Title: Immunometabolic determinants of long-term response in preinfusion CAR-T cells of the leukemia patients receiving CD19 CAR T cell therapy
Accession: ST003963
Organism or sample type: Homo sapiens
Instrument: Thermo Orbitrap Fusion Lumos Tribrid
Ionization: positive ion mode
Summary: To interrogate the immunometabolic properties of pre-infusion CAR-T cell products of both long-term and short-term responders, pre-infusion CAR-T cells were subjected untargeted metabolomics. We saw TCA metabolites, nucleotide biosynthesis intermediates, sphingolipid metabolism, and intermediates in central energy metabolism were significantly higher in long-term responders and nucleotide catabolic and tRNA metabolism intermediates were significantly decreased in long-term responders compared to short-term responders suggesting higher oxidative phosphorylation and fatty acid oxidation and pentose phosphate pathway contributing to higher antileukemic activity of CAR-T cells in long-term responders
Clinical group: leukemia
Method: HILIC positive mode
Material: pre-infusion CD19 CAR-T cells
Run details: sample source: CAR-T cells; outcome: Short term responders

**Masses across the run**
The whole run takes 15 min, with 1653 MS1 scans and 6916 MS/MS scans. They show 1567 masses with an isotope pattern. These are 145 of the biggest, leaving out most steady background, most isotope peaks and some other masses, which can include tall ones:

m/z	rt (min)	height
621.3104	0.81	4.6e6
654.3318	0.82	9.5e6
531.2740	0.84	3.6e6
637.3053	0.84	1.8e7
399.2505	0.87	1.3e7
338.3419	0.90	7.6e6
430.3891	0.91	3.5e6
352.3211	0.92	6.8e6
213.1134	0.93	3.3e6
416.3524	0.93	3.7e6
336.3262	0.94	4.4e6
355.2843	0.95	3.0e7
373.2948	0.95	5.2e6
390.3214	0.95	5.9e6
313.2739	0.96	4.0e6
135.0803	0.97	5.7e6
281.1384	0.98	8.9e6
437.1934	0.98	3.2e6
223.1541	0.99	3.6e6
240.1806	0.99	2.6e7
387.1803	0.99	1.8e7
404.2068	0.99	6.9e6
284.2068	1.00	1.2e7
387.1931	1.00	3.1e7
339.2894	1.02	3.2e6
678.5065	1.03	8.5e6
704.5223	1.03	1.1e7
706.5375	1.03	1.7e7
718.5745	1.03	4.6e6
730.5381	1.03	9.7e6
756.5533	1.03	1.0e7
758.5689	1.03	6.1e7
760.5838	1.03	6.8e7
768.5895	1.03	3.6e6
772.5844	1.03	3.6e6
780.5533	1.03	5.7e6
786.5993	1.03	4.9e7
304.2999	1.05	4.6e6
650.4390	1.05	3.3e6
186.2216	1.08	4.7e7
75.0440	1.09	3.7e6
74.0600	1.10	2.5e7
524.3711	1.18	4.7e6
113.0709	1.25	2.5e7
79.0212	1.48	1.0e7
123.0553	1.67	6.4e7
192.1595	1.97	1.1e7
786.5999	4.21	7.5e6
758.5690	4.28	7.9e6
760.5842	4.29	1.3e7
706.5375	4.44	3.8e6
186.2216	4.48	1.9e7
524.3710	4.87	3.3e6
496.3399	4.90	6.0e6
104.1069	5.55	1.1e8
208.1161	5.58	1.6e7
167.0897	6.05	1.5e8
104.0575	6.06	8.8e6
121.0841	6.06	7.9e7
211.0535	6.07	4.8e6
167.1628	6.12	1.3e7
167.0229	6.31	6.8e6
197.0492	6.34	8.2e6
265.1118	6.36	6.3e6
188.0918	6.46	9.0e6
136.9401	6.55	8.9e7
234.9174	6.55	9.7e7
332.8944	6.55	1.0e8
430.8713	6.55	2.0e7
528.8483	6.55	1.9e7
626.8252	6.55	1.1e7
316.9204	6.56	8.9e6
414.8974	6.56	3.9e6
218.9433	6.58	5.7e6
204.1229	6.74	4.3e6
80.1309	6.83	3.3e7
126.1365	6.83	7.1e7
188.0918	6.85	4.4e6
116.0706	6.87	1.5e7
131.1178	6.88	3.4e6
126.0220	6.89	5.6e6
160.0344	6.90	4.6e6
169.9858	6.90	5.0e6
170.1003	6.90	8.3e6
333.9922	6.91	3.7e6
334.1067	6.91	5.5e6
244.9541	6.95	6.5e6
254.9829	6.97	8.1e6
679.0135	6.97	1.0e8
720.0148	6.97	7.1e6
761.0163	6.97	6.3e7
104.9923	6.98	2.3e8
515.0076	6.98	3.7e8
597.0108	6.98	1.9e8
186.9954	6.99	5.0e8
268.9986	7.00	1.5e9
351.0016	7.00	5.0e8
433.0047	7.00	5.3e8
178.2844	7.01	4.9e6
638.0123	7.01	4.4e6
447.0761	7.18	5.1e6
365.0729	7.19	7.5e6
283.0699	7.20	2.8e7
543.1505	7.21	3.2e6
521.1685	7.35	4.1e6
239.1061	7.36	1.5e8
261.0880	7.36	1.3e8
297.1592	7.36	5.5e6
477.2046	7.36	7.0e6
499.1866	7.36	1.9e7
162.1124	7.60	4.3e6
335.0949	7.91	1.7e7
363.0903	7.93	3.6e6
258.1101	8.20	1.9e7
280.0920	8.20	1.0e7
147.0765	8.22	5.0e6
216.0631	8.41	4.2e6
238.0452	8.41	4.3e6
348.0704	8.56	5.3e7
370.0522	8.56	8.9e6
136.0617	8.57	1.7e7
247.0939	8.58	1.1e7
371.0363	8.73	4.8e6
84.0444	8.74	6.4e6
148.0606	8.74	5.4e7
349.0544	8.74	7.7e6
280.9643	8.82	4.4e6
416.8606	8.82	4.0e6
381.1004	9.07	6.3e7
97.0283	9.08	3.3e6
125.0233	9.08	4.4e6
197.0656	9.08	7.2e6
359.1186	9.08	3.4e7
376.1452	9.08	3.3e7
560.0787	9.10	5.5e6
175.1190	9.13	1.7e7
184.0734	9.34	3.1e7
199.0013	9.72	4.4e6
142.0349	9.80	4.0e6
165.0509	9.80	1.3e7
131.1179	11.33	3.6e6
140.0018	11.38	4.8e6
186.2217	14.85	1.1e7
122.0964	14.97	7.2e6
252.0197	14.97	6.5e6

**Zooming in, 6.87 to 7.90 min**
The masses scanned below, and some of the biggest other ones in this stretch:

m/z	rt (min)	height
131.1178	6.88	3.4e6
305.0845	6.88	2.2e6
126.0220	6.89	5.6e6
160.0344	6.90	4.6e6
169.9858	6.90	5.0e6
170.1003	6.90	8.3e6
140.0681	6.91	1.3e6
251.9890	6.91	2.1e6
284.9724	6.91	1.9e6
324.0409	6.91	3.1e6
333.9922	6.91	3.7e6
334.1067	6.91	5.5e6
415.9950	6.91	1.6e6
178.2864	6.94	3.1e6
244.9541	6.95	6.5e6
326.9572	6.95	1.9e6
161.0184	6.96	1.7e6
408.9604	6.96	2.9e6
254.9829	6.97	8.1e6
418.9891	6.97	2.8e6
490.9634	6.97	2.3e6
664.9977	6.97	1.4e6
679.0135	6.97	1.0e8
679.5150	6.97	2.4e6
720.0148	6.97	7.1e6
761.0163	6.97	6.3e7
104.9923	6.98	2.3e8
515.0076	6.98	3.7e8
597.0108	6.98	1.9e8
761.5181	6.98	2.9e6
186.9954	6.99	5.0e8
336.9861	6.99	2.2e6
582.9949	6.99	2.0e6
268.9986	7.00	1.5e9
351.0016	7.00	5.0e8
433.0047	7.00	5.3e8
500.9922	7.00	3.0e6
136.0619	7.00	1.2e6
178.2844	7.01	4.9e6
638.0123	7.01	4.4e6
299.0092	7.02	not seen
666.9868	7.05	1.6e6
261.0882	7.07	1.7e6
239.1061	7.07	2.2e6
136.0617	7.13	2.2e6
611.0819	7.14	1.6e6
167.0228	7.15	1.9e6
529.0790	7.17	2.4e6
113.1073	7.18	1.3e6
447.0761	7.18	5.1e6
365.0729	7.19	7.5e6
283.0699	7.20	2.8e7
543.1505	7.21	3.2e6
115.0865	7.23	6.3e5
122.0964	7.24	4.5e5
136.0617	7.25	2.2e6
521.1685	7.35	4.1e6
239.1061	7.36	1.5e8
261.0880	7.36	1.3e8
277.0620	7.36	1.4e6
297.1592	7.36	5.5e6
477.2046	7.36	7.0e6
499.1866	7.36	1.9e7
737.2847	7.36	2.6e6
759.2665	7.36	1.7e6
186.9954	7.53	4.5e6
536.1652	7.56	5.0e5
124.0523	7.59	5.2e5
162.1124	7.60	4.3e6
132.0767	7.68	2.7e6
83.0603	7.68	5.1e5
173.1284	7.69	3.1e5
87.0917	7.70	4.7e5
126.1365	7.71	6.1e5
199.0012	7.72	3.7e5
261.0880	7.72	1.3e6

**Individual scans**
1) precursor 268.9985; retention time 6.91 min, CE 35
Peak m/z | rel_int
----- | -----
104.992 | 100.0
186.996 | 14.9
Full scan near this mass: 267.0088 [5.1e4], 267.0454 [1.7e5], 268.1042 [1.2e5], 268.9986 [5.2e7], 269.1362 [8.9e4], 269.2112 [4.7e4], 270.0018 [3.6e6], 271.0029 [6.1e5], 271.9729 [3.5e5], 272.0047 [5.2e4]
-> Reads as salt cluster ion (C6H9O6Na4+).

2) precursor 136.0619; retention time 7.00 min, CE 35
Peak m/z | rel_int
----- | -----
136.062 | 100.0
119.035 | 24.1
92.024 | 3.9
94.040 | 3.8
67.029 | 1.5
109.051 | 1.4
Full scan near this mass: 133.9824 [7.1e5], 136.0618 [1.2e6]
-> [M+H]+ of Adenine (C5H5N5); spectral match. Nc1ncnc2[nH]cnc12.
Peak assignments:
- 67.029 C3H3N2+
- 92.024 C4H2N3+
- 94.040 C4H4N3+
- 109.051 C4H5N4+
- 119.035 C5H3N4+
- 136.062 C5H6N5+ (precursor)

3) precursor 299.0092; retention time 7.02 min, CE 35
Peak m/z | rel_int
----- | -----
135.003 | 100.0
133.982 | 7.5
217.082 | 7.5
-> Tentative formulas, best first: C7H12N2O7PS+ 0.09.

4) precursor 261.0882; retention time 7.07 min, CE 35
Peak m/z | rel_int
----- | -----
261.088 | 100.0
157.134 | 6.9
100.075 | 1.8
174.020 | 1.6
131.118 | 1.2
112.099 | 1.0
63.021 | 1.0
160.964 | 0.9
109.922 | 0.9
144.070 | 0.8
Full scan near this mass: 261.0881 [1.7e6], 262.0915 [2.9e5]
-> Best structure, with high confidence: 4-(2-Hydroxyethyl)-1-piperazineethanesulfonic acid, O=S(=O)(O)CCN1CCN(CCO)CC1 (C8H18N2O4S, [M+Na]+).
Possible structures for C8H18N2O4S [M+Na]+ (probability):
- 4-(2-Hydroxyethyl)-1-piperazineethanesulfonic acid, O=S(=O)(O)CCN1CCN(CCO)CC1: 92%
- other: 8%
Peak assignments:
- 100.075 C5H10NO+
- 131.118 C6H15N2O+
- 157.134 C8H17N2O+
- 174.020 C4H9NNaO3S+
- 261.088 C8H18N2NaO4S+ (precursor)

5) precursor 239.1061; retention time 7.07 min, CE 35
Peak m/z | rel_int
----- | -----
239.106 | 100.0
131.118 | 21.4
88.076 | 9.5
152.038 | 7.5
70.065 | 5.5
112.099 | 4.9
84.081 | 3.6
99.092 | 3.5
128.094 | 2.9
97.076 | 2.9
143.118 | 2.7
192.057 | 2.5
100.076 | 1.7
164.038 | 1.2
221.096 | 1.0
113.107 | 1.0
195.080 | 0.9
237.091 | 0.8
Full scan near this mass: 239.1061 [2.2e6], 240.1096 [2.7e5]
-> [M+H]+, C8H18N2O4S, O=S(=O)(O)CCN1CCN(CCO)CC1, 4-(2-Hydroxyethyl)-1-piperazineethanesulfonic acid [level 2].
Peak assignments:
- 70.065 C4H8N+
- 84.081 C5H10N+
- 88.076 C4H10NO+
- 97.076 C5H9N2+
- 99.092 C5H11N2+
- 100.076 C5H10NO+
- 131.118 C6H15N2O+
- 143.118 C7H15N2O+
- 152.038 C4H10NO3S+
- 164.038 C5H10NO3S+
- 195.080 C6H15N2O3S+
- 221.096 C8H17N2O3S+
- 239.106 C8H19N2O4S+ (precursor)

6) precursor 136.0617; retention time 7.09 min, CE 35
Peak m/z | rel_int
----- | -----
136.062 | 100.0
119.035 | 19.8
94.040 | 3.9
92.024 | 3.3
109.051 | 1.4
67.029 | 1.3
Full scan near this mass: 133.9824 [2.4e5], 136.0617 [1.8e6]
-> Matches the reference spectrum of Adenine. Formula C5H5N5, ion [M+H]+, structure Nc1ncnc2[nH]cnc12. Stereochemistry is not determined.
Peak assignments:
- 67.029 C3H3N2+
- 92.024 C4H2N3+
- 94.040 C4H4N3+
- 109.051 C4H5N4+
- 119.035 C5H3N4+
- 136.062 C5H6N5+ (precursor)

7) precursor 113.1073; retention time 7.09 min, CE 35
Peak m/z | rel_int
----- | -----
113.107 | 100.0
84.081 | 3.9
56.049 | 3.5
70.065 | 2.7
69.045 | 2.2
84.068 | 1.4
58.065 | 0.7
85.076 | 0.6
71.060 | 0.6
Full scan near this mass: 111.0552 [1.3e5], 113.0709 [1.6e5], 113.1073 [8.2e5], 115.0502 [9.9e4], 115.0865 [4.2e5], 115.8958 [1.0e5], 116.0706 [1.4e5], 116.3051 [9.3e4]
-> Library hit: 1,4-Diazabicyclo[2.2.2]octane; C6H12N2; [M+H]+; C1CN2CCN1CC2.
Peak assignments:
- 56.049 C3H6N+
- 58.065 C3H8N+
- 70.065 C4H8N+
- 84.081 C5H10N+
- 113.107 C6H13N2+ (precursor)

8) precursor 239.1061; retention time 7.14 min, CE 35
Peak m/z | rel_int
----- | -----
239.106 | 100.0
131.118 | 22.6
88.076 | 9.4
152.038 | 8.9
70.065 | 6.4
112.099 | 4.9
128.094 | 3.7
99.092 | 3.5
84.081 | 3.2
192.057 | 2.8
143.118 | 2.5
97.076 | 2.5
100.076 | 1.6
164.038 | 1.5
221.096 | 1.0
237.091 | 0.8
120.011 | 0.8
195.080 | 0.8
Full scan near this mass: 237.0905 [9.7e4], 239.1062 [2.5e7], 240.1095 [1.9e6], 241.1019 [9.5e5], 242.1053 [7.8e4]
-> C8H18N2O4S, seen as [M+H]+. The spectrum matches 4-(2-Hydroxyethyl)-1-piperazineethanesulfonic acid, O=S(=O)(O)CCN1CCN(CCO)CC1 (MSI level 2).
Peak assignments:
- 70.065 C4H8N+
- 84.081 C5H10N+
- 88.076 C4H10NO+
- 97.076 C5H9N2+
- 99.092 C5H11N2+
- 100.076 C5H10NO+
- 131.118 C6H15N2O+
- 143.118 C7H15N2O+
- 152.038 C4H10NO3S+
- 164.038 C5H10NO3S+
- 195.080 C6H15N2O3S+
- 221.096 C8H17N2O3S+
- 239.106 C8H19N2O4S+ (precursor)

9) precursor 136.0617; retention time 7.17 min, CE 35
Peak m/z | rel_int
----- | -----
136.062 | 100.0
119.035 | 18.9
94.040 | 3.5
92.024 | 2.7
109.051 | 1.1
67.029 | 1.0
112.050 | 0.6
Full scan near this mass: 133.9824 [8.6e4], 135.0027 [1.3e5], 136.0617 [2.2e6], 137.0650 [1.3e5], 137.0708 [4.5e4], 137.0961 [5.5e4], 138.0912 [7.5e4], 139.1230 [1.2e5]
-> [M+H]+ of Adenine (C5H5N5); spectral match. c12nc[nH]c1ncnc2N Isomers are not excluded.
Peak assignments:
- 67.029 C3H3N2+
- 92.024 C4H2N3+
- 94.040 C4H4N3+
- 109.051 C4H5N4+
- 119.035 C5H3N4+
- 136.062 C5H6N5+ (precursor)

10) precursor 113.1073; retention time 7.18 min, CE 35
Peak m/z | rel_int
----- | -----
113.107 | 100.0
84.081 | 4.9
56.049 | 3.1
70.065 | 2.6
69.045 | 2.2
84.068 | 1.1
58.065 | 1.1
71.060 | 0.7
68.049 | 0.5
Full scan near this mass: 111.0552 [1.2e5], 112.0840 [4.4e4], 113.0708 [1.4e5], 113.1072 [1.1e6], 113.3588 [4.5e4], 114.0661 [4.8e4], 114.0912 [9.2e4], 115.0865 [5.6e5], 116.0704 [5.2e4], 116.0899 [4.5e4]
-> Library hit: 1,4-Diazabicyclo[2.2.2]octane; C6H12N2; [M+H]+; C1CN2CCN1CC2. A positional isomer or stereoisomer could give the same spectrum.
Peak assignments:
- 56.049 C3H6N+
- 58.065 C3H8N+
- 70.065 C4H8N+
- 84.081 C5H10N+
- 113.107 C6H13N2+ (precursor)

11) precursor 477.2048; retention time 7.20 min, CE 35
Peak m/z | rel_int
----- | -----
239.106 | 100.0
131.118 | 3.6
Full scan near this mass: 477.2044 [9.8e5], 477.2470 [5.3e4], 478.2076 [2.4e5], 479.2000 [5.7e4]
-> Comes out with scan 8, and together they fit one molecule, C8H18N2O4S, as [M+H]+ there and [2M+H]+ here. The ion is then C16H37N4O8S2+.

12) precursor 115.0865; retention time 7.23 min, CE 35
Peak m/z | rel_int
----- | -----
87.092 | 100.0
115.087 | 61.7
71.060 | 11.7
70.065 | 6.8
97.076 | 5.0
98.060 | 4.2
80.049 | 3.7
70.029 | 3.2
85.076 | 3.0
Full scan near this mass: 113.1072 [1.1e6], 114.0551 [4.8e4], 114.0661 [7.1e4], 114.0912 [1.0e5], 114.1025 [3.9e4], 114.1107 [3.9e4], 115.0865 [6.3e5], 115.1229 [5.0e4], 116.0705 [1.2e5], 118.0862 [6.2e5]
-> Likely formula C5H10N2O ([M+H]+, ion C5H11N2O+).
Possible structures for C5H10N2O [M+H]+ (probability):
- 1-piperazinecarboxaldehyde, O=CN1CCNCC1: 24%
- other: 76%
Peak assignments:
- 70.065 C4H8N+
- 71.060 C3H7N2+
- 87.092 C4H11N2+
- 97.076 C5H9N2+
- 98.060 C5H8NO+
- 115.087 C5H11N2O+ (precursor)

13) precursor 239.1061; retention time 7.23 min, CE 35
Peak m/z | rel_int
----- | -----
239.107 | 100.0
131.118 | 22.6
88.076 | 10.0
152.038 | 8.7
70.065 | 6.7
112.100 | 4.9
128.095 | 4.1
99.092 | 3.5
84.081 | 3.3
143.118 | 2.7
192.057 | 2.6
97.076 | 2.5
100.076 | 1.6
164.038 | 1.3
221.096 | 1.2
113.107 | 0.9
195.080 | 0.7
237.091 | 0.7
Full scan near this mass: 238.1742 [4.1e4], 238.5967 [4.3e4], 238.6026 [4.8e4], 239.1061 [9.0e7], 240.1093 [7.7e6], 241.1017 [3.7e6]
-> Level 2: 4-(2-Hydroxyethyl)-1-piperazineethanesulfonic acid | C8H18N2O4S | [M+H]+ | O=S(=O)(O)CCN1CCN(CCO)CC1 Isomers are not excluded.
Peak assignments:
- 70.065 C4H8N+
- 84.081 C5H10N+
- 88.076 C4H10NO+
- 97.076 C5H9N2+
- 99.092 C5H11N2+
- 100.076 C5H10NO+
- 131.118 C6H15N2O+
- 143.118 C7H15N2O+
- 152.038 C4H10NO3S+
- 164.038 C5H10NO3S+
- 195.080 C6H15N2O3S+
- 221.096 C8H17N2O3S+
- 239.107 C8H19N2O4S+ (precursor)

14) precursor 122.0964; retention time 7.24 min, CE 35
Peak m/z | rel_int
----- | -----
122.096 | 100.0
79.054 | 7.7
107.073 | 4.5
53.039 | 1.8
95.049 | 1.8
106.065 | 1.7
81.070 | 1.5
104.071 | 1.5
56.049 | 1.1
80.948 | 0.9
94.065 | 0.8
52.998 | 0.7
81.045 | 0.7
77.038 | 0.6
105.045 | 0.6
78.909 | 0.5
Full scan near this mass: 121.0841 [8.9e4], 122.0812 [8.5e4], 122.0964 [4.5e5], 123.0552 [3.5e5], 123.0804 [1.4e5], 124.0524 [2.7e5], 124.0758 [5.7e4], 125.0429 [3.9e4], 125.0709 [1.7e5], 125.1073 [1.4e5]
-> Likely formula C8H11N ([M+H]+, ion C8H12N+). Class: Pyridines and derivatives.
Possible structures for C8H11N [M+H]+ (probability):
- 2,4,6-Trimethylpyridine, Cc1cc(C)nc(C)c1: 41%
- 2,3,6-trimethylpyridine, Cc1ccc(C)c(C)n1: 6%
- other: 53%
Peak assignments:
- 53.039 C4H5+
- 56.049 C3H6N+
- 77.038 C6H5+
- 79.054 C6H7+
- 81.070 C6H9+
- 94.065 C6H8N+
- 106.065 C7H8N+
- 107.073 C7H9N+•
- 122.096 C8H12N+ (precursor)

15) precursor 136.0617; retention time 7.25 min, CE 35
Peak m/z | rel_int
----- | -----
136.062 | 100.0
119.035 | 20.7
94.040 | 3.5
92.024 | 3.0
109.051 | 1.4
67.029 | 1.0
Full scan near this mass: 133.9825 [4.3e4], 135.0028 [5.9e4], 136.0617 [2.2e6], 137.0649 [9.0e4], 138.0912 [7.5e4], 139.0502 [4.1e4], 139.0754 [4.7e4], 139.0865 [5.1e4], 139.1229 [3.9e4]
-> C5H5N5, seen as [M+H]+. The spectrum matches Adenine, Nc1ncnc2[nH]cnc12 (MSI level 2).
Peak assignments:
- 67.029 C3H3N2+
- 92.024 C4H2N3+
- 94.040 C4H4N3+
- 109.051 C4H5N4+
- 119.035 C5H3N4+
- 136.062 C5H6N5+ (precursor)

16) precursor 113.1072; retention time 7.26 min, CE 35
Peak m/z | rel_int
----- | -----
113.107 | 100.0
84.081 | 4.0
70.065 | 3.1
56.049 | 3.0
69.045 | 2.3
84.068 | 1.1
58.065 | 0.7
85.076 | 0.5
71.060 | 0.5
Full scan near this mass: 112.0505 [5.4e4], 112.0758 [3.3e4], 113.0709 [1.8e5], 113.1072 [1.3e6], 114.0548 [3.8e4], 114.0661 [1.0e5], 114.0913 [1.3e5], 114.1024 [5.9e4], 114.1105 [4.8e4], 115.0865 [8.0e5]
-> Neutral formula C6H12N2 ([M+H]+); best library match 1,4-Diazabicyclo[2.2.2]octane, SMILES C1CN2CCN1CC2.
Peak assignments:
- 56.049 C3H6N+
- 58.065 C3H8N+
- 70.065 C4H8N+
- 84.081 C5H10N+
- 113.107 C6H13N2+ (precursor)

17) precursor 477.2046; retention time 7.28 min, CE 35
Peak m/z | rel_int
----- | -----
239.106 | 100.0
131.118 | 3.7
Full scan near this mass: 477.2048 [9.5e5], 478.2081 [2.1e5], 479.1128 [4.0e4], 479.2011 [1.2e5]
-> Appears at about the same time as scan 8, and the two masses fit one molecule, C8H18N2O4S, as [M+H]+ there and [2M+H]+ here. The ion is then C16H37N4O8S2+.

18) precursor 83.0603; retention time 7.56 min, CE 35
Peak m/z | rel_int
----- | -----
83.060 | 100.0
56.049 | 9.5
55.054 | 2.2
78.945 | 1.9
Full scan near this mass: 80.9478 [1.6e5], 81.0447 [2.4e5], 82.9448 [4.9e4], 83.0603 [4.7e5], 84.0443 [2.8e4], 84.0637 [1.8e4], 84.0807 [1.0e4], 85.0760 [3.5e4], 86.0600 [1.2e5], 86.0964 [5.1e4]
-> Ion formula C4H7N2+; adduct and structure open. Possibly formed in the source.
Peak assignments:
- 56.049 C3H6N+
- 83.060 C4H7N2+ (precursor)

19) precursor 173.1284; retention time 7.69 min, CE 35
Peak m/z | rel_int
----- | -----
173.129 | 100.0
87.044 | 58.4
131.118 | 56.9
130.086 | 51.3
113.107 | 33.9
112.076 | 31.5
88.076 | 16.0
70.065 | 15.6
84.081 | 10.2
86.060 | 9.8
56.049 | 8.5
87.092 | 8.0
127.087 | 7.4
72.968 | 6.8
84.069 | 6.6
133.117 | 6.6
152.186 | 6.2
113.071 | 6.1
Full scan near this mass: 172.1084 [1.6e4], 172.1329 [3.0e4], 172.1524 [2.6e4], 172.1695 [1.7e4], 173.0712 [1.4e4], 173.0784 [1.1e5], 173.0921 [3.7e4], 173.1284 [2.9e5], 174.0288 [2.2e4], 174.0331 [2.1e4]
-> Tentatively 1-[4-(2-hydroxyethyl)piperazin-1-yl]ethanone, CC(=O)N1CCN(CCO)CC1 or a related isomer (C8H16N2O2, [M+H]+).
Possible structures for C8H16N2O2 [M+H]+ (probability):
- 1-[4-(2-hydroxyethyl)piperazin-1-yl]ethanone, CC(=O)N1CCN(CCO)CC1: 40%
- 2-piperazin-1-ylethyl acetate, CC(=O)OCCN1CCNCC1: 11%
- other: 49%
Peak assignments:
- 56.049 C3H6N+
- 70.065 C4H8N+
- 84.081 C5H10N+
- 86.060 C4H8NO+
- 87.044 C4H7O2+
- 87.092 C4H11N2+
- 88.076 C4H10NO+
- 112.076 C6H10NO+
- 113.071 C5H9N2O+
- 113.107 C6H13N2+
- 127.087 C6H11N2O+
- 130.086 C6H12NO2+
- 131.118 C6H15N2O+
- 173.129 C8H17N2O2+ (precursor)

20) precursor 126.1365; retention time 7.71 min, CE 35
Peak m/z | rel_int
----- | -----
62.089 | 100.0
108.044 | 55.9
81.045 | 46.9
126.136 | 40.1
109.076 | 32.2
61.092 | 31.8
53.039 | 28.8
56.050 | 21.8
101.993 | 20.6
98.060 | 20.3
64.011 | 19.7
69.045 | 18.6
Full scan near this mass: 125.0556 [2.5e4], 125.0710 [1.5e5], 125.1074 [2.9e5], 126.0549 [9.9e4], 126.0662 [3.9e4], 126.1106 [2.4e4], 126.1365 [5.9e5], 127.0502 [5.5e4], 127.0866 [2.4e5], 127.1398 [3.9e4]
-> Unassigned.

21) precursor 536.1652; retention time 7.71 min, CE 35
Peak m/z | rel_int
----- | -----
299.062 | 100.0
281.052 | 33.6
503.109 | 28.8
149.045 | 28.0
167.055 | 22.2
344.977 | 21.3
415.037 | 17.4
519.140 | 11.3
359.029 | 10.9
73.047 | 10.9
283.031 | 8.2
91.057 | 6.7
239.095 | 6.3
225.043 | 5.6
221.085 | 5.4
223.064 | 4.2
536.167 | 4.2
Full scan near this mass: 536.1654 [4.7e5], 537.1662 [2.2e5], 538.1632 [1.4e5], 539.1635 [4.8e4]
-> Losses from the precursor: NH3 to 519.140. Fragments with one fitting formula: 149.045 C5H9O5+.

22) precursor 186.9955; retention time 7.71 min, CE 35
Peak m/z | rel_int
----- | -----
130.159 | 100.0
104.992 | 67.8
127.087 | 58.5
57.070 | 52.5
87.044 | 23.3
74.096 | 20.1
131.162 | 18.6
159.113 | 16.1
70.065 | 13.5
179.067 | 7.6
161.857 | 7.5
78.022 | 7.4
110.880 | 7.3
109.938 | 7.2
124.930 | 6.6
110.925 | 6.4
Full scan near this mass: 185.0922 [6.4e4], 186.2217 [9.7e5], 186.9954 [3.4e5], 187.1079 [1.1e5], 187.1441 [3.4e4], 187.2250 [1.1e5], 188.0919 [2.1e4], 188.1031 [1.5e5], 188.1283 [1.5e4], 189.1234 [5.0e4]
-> Unknown.

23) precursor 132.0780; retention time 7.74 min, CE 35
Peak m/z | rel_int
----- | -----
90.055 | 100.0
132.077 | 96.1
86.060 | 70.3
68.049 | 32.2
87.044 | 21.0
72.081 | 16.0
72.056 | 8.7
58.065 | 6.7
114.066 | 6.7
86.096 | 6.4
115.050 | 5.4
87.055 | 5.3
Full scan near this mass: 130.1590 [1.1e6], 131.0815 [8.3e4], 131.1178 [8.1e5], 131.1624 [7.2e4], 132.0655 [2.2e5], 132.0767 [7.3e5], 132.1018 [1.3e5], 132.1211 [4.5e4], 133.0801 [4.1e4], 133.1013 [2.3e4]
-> Fragments with one fitting formula: 115.050 C4H7N2O2+, 114.066 C4H8N3O+, 90.055 C3H8NO2+, 87.055 C3H7N2O+, 87.044 C4H7O2+, 86.060 C4H8NO+, 72.056 C2H6N3+, 68.049 C4H6N+, 58.065 C3H8N+.

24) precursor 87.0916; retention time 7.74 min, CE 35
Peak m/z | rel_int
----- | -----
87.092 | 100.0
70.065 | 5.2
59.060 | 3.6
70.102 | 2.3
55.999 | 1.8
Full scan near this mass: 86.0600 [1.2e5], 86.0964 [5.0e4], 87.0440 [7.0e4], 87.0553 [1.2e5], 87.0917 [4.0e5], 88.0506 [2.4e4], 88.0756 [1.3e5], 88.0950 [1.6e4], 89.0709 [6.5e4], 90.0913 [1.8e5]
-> Likely formula C4H10N2 ([M+H]+, ion C4H11N2+).
Possible structures for C4H10N2 [M+H]+ (probability):
- 2-methylcyclopropane-1,1-diamine, CC1CC1(N)N: 19%
- 1,3-dimethylaziridin-2-amine, CC1C(N)N1C: 9%
- but-2-ene-1,2-diamine, CC=C(N)CN: 6%
- other: 66%
Peak assignments:
- 59.060 C2H7N2+
- 70.065 C4H8N+
- 87.092 C4H11N2+ (precursor)

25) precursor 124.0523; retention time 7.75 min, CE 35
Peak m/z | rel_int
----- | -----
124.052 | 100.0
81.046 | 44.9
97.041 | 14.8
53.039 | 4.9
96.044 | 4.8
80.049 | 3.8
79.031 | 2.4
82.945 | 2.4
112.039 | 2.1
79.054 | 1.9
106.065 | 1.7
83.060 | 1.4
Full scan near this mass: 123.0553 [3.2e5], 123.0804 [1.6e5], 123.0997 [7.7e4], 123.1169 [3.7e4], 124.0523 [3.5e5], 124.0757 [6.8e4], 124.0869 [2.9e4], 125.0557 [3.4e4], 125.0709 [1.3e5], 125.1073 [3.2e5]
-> Losses from the precursor: HCN to 97.041, HNCO to 81.046. Fragments with one fitting formula: 96.044 C5H6NO+, 80.049 C5H6N+, 53.039 C4H5+.

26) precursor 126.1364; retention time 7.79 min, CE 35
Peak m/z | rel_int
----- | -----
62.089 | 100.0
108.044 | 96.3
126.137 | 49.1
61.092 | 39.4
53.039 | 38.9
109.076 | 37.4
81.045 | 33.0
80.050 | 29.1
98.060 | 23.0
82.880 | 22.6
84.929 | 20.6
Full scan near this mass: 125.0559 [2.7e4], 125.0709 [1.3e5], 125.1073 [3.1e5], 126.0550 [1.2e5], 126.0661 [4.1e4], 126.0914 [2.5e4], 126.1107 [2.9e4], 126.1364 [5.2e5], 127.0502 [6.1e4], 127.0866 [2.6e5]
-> Unknown.

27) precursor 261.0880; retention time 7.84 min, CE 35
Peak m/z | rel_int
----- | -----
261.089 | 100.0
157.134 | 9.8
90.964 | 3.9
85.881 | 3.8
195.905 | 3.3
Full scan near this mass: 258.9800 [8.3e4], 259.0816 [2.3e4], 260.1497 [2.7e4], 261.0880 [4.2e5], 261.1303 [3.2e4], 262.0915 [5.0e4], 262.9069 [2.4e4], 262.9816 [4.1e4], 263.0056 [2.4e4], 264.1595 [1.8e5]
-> Ion formula C8H18N2NaO4S+; adduct and structure open. This ion alone may not settle the call.

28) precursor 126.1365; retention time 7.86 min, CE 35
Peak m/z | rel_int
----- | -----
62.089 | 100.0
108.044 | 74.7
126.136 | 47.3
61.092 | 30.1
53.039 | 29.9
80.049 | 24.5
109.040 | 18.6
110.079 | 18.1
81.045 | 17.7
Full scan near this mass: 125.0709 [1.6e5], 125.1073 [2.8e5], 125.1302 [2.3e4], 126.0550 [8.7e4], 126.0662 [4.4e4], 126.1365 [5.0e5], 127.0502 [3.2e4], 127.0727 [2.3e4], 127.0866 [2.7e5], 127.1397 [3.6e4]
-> Unassigned.

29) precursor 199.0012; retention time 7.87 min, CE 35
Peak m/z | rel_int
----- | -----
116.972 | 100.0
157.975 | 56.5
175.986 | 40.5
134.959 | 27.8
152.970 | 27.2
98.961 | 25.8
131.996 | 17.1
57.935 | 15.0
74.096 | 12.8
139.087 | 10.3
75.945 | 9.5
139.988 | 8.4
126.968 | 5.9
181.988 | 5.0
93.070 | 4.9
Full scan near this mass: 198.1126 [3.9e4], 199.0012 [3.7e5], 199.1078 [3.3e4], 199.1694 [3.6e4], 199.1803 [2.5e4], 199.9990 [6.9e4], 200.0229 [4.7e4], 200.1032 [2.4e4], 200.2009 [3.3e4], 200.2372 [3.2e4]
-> Reads as inorganic or metal-containing ion.

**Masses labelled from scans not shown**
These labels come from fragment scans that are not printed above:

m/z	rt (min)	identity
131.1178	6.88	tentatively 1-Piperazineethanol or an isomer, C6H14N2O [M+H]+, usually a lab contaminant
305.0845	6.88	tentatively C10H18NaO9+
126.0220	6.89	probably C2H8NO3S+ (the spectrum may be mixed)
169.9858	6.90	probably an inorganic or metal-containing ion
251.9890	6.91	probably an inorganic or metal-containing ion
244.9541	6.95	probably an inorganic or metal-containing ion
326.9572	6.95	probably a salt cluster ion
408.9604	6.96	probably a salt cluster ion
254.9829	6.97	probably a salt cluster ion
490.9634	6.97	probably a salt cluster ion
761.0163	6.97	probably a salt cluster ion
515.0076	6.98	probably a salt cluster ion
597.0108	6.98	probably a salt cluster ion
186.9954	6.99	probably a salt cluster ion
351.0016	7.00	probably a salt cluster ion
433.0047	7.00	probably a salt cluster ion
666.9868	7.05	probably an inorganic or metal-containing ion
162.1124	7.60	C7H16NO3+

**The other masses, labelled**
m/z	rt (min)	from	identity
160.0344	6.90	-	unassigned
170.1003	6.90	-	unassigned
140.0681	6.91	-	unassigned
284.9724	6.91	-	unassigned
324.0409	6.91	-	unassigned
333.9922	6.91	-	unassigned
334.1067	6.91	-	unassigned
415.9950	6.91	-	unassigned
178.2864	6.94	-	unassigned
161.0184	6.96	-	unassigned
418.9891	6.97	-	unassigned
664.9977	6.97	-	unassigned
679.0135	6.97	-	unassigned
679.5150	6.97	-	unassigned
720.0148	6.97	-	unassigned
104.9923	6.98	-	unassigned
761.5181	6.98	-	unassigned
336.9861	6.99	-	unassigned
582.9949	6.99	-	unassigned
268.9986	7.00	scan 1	probably a salt cluster ion
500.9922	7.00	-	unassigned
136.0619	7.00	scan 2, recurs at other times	putatively Adenine, C5H5N5 [M+H]+ (perhaps background, or a peak's tail)
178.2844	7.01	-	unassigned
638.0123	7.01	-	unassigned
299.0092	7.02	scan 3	unassigned
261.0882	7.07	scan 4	4-(2-Hydroxyethyl)-1-piperazineethanesulfonic acid, C8H18N2O4S [M+Na]+, usually a lab contaminant
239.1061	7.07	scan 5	putatively 4-(2-Hydroxyethyl)-1-piperazineethanesulfonic acid, C8H18N2O4S [M+H]+, usually a lab contaminant
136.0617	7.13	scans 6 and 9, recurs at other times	putatively Adenine, C5H5N5 [M+H]+ (perhaps background, or a peak's tail)
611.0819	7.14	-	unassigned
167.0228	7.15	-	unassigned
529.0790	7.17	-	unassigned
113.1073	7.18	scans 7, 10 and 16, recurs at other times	putatively 1,4-Diazabicyclo[2.2.2]octane, C6H12N2 [M+H]+, usually a lab contaminant (perhaps background, or a peak's tail)
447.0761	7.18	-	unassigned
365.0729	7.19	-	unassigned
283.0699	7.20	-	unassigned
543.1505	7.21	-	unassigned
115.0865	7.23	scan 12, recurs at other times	probably C5H10N2O [M+H]+ (perhaps background, or a peak's tail)
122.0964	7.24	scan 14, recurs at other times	probably C8H11N [M+H]+ (perhaps background, or a peak's tail)
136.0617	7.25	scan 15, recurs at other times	putatively Adenine, C5H5N5 [M+H]+ (perhaps background, or a peak's tail)
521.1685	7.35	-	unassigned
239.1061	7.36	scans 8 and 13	putatively 4-(2-Hydroxyethyl)-1-piperazineethanesulfonic acid, C8H18N2O4S [M+H]+, usually a lab contaminant
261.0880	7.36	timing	probably [M+Na]+ of the molecule that gives 239.1061 (C8H18N2O4S), usually a lab contaminant
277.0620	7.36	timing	probably [M+K]+ of the molecule that gives 239.1061 (C8H18N2O4S), usually a lab contaminant
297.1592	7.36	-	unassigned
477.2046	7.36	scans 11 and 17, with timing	probably [2M+H]+ of the molecule that gives 239.1061 (C8H18N2O4S), usually a lab contaminant
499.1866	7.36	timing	probably [2M+Na]+ of the molecule that gives 239.1061 (C8H18N2O4S), usually a lab contaminant
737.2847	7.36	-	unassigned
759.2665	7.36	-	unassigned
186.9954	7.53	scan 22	unassigned
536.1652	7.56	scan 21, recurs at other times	unassigned (perhaps background, or a peak's tail)
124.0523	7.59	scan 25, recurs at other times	unassigned (perhaps background, or a peak's tail)
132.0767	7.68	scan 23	unassigned
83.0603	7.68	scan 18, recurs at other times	C4H7N2+ (perhaps background, or a peak's tail)
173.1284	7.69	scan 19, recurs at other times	tentatively 1-[4-(2-hydroxyethyl)piperazin-1-yl]ethanone or an isomer, C8H16N2O2 [M+H]+ (perhaps background, or a peak's tail)
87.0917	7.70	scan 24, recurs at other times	probably C4H10N2 [M+H]+ (perhaps background, or a peak's tail)
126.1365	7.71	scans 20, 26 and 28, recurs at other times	unassigned (perhaps background, or a peak's tail)
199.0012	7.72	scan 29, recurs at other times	probably an inorganic or metal-containing ion (perhaps background, or a peak's tail)
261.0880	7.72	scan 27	probably C8H18N2NaO4S+

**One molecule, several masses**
- At 7.36 min, 5 masses probably come from one molecule, putatively 4-(2-Hydroxyethyl)-1-piperazineethanesulfonic acid (C8H18N2O4S), usually a lab contaminant: 239.1061 [M+H]+, 261.0880 [M+Na]+, 277.0620 [M+K]+, 477.2046 [2M+H]+ and 499.1866 [2M+Na]+.